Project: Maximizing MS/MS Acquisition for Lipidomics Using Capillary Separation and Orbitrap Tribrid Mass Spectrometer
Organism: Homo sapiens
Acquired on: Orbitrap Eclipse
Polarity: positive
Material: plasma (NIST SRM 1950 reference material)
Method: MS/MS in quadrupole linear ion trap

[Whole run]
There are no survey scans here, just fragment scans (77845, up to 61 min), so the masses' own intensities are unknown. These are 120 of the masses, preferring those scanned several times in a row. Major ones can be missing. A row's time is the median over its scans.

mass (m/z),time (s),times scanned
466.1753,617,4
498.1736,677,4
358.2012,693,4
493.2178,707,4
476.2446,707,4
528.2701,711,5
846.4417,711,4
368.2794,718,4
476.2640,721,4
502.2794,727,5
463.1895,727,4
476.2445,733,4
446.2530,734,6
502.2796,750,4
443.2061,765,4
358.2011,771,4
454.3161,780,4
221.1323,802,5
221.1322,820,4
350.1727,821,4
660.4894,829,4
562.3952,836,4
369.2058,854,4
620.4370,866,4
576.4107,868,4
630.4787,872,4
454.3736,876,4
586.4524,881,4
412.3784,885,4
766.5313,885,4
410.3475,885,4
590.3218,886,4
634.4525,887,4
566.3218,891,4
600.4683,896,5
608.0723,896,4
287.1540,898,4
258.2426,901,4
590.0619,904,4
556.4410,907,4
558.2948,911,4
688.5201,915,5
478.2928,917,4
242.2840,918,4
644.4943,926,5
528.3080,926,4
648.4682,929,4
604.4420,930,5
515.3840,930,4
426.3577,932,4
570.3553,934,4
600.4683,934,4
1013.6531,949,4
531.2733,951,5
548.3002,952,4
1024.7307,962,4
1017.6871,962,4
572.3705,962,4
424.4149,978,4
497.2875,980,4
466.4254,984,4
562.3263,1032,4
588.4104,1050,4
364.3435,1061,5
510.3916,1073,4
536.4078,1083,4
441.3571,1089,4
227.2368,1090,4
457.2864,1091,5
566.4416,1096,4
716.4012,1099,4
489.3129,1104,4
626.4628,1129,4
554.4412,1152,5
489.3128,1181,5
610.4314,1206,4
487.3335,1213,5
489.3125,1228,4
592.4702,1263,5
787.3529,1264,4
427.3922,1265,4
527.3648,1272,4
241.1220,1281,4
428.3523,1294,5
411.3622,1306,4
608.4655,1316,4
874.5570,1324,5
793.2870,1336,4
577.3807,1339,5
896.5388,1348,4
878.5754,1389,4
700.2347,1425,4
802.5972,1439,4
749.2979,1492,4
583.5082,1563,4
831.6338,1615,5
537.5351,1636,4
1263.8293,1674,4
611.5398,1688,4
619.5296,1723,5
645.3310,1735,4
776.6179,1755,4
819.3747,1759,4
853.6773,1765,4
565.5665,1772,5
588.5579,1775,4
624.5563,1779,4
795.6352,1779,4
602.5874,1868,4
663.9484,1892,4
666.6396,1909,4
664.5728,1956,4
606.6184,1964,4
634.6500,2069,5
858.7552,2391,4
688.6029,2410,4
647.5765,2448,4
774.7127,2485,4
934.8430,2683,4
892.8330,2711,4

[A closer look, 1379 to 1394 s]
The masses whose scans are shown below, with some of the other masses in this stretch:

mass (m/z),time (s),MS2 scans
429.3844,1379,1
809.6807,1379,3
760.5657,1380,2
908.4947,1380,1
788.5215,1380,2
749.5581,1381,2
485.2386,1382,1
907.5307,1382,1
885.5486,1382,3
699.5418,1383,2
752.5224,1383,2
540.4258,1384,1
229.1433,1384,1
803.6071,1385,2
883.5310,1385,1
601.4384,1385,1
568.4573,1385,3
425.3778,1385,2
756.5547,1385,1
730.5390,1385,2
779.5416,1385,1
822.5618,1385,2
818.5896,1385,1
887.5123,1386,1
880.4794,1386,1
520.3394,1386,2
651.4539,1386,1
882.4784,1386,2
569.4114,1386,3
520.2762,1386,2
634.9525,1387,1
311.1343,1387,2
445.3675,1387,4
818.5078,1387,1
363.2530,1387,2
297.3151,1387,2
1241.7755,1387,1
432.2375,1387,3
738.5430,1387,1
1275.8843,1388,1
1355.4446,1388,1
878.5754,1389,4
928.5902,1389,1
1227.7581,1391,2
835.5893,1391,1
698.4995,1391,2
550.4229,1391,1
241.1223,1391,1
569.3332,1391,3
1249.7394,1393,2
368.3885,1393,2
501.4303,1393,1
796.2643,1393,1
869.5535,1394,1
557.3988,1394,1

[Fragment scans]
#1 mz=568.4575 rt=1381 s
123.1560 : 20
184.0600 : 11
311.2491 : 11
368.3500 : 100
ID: Ion formula probably C33H62NO6+. Confidence 0.55.
Assigned peaks: 368.3500 C23H46NO2+; 184.0600 C8H10NO4+

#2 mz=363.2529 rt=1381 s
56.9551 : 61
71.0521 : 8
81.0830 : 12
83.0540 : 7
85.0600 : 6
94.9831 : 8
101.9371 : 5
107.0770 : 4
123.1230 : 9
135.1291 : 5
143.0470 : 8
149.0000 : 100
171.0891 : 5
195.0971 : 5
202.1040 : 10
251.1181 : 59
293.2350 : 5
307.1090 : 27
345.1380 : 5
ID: Ion formula probably C22H35O4+. Much of the strong signal is not assigned to this ion.

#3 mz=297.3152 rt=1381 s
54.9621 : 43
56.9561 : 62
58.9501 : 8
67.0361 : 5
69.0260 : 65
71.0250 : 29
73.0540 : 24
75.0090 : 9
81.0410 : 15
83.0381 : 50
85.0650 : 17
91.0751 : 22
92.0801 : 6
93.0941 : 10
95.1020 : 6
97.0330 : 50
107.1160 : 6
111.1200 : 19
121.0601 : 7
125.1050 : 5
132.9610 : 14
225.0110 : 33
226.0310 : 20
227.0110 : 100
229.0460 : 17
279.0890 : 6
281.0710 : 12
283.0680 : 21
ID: Unknown.

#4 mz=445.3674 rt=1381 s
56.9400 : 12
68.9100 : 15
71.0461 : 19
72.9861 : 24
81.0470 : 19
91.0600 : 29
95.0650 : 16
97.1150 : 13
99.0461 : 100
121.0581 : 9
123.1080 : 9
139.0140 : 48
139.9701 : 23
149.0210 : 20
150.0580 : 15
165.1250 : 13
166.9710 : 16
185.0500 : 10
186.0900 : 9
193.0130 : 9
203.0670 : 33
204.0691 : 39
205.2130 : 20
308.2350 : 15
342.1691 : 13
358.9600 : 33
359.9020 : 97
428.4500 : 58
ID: Likely siloxane background ion. A better scan would help confirm this. Confidence 0.93.

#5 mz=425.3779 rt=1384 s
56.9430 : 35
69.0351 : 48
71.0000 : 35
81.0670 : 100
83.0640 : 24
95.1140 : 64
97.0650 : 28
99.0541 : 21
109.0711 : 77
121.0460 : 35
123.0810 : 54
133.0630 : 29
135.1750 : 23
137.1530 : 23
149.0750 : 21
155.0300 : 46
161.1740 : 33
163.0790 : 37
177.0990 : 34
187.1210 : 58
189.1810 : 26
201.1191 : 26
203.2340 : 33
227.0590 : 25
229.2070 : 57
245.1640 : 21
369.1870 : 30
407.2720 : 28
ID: Unknown.

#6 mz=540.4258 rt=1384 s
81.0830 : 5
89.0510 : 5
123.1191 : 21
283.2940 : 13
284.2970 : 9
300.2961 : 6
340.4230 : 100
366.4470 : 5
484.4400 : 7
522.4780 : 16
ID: Ion formula probably C31H58NO6+.

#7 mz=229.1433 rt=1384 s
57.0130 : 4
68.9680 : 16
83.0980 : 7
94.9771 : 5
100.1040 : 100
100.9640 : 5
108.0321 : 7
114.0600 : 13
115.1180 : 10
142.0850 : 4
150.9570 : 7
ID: Ion formula probably C12H21O4+. This ion alone may not settle the call. Much of the strong signal is not assigned to this ion.

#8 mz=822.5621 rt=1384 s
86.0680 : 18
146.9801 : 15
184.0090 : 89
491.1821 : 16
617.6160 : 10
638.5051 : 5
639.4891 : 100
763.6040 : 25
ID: Probably PC 36:3;O, C44H82NO9P, as [M+Na]+.

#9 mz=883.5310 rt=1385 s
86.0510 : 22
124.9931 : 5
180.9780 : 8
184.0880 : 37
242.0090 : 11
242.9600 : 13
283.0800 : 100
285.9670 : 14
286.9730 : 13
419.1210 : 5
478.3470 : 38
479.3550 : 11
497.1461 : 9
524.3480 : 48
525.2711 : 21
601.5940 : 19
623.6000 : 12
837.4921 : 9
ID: A weak lead: PI 36:3, C45H81O13P, [M+Na]+. A better scan would help confirm this. Confidence 0.69.
Assigned peaks: 479.3550 C25H51O8+; 283.0800 C13H15O7+; 184.0880 C13H12O+•

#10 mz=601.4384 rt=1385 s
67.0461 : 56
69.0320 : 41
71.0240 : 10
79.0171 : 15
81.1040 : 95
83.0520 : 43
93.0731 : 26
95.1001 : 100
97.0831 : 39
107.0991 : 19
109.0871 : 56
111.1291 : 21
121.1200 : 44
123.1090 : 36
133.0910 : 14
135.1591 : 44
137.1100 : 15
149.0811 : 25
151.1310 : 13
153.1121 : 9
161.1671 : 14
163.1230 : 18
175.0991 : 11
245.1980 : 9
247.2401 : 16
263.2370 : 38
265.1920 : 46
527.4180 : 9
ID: Unknown.

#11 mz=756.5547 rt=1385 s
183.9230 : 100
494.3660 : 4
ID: Ion formula probably C42H79NO8P+. A better scan would help confirm this. Much of the strong signal is not assigned to this ion.

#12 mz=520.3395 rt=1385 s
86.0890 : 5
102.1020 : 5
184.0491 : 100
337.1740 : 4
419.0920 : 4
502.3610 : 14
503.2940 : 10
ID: Ion formula C26H51NO7P+; adduct and structure open. Confidence 0.95. Class: Glycerophospholipids. A better scan would help confirm this.

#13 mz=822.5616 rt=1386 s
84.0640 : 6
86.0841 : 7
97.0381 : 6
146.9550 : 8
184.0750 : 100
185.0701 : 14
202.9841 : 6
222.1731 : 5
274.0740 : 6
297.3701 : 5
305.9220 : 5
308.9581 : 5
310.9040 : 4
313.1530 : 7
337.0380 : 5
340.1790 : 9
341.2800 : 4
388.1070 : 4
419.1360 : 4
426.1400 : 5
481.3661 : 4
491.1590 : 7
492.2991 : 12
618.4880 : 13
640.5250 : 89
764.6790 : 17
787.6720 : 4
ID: Ion formula probably C44H82NNaO9P+. A better scan would help confirm this. Confidence 0.72.
Assigned peaks: 618.4880 C41H64NO3+; 341.2800 C22H38NaO+; 313.1530 C14H27NaO4P+; 184.0750 C12H10NO+

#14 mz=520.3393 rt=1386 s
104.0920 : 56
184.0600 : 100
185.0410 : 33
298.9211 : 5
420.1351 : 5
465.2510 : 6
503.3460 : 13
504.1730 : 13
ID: Ion formula C26H51NO7P+; adduct and structure open. A better scan would help confirm this.

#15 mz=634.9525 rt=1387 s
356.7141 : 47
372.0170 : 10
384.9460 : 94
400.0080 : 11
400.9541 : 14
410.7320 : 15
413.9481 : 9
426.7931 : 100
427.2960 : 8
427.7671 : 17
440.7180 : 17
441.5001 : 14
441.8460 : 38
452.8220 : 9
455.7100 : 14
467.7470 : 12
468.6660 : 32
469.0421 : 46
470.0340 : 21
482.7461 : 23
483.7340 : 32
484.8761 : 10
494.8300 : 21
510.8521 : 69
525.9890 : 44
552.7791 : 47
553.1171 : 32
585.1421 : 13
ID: Likely inorganic or metal-containing ion. Confidence 0.65.

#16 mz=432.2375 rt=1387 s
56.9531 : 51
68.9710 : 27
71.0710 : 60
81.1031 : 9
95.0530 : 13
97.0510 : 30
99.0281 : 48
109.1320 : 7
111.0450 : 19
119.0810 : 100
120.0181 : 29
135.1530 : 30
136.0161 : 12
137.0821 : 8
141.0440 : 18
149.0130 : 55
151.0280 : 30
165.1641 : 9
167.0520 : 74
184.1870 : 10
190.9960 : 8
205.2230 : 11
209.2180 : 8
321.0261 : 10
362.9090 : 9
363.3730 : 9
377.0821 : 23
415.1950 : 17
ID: Not annotated.

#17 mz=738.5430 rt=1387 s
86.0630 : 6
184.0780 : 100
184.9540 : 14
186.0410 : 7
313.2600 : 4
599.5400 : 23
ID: Ion formula probably C42H77NO7P+. Much of the strong signal is not assigned to this ion.

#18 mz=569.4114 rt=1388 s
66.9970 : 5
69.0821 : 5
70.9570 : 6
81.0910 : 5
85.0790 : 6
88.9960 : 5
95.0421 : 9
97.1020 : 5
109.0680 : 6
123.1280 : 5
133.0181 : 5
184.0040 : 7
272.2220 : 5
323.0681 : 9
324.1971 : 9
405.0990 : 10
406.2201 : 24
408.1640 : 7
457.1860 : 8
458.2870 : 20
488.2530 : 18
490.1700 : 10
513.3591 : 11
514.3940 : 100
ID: Ion formula probably C36H58O3P+. A better scan would help confirm this.

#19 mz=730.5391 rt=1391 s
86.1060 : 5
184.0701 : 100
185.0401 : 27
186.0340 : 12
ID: Ion formula C40H77NO8P+; adduct and structure open. A better scan would help confirm this.

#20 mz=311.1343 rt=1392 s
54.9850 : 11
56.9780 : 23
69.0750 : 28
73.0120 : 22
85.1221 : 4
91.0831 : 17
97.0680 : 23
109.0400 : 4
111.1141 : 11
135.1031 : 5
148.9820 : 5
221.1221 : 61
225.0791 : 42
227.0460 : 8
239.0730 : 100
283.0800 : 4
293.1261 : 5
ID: Likely siloxane background ion. A better scan would help confirm this. Confidence 0.93.

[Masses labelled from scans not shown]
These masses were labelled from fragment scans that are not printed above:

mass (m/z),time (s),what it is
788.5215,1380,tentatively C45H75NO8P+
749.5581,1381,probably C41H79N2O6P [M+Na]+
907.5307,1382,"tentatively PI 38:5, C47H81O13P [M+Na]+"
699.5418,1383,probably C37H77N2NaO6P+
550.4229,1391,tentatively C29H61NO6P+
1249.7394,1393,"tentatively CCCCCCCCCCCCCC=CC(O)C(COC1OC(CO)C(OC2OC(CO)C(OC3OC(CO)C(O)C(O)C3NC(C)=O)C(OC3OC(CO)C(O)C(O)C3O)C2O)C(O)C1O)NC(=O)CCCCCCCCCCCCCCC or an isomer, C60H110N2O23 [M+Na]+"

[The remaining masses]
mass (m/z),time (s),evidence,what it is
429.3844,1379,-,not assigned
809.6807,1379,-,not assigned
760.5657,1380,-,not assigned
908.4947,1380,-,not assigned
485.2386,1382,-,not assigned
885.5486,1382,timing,probably [M+H]+ of the molecule that gives 907.5307 (tentatively PI 38:5)
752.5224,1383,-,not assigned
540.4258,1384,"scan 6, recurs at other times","tentatively C31H58NO6+ (perhaps background, or a peak's tail)"
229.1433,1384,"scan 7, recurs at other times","tentatively C12H21O4+ (the spectrum may be mixed) (perhaps background, or a peak's tail)"
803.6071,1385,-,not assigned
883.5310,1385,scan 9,"tentatively PI 36:3, C45H81O13P [M+Na]+"
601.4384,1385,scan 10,not assigned
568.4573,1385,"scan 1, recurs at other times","tentatively C33H62NO6+ (perhaps background, or a peak's tail)"
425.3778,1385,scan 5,not assigned
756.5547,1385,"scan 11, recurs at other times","tentatively C42H79NO8P+ (the spectrum may be mixed) (perhaps background, or a peak's tail)"
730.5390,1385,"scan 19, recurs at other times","probably C40H77NO8P+ (perhaps background, or a peak's tail)"
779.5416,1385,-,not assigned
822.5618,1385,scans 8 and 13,"likely PC 36:3;O, C44H82NO9P [M+Na]+"
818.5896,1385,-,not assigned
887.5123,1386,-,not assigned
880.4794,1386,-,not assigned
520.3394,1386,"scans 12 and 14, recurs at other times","probably C26H51NO7P+ (perhaps background, or a peak's tail)"
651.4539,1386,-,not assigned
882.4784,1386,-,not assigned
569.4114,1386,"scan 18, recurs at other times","tentatively C36H58O3P+ (perhaps background, or a peak's tail)"
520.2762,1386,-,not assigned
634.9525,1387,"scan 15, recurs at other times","probably an inorganic or metal-containing ion (perhaps background, or a peak's tail)"
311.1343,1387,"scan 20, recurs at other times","probably a siloxane background ion (perhaps background, or a peak's tail)"
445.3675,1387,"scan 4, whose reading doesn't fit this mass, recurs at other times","not assigned (perhaps background, or a peak's tail)"
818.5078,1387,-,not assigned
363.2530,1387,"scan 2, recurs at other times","tentatively C22H35O4+ (the spectrum may be mixed) (perhaps background, or a peak's tail)"
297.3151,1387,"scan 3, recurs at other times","not assigned (perhaps background, or a peak's tail)"
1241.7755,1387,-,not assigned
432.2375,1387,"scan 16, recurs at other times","not assigned (perhaps background, or a peak's tail)"
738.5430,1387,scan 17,tentatively C42H77NO7P+ (the spectrum may be mixed)
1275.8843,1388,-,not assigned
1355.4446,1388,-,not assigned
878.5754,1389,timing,probably [M+NH4]+ of the molecule that gives 883.5310 (tentatively PI 36:3)
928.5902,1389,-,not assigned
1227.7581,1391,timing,probably [M+H]+ of the molecule that gives 1249.7394 (C60H110N2O23)
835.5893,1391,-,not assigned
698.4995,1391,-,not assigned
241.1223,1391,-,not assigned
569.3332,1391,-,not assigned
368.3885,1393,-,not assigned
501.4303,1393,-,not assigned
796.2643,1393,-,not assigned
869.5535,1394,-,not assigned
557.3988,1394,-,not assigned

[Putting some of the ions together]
- At 1382 s, 2 masses probably come from one molecule, tentatively PI 38:5 (C47H81O13P): 907.5307 [M+Na]+ and 885.5486 [M+H]+.
- At 1385 s, 2 masses probably come from one molecule, tentatively PI 36:3 (C45H81O13P): 883.5310 [M+Na]+ and 878.5754 [M+NH4]+.
- At 1393 s, 2 masses probably come from one molecule, tentatively CCCCCCCCCCCCCC=CC(O)C(COC1OC(CO)C(OC2OC(CO)C(OC3OC(CO)C(O)C(O)C3NC(C)=O)C(OC3OC(CO)C(O)C(O)C3O)C2O)C(O)C1O)NC(=O)CCCCCCCCCCCCCCC or an isomer (C60H110N2O23): 1249.7394 [M+Na]+ and 1227.7581 [M+H]+.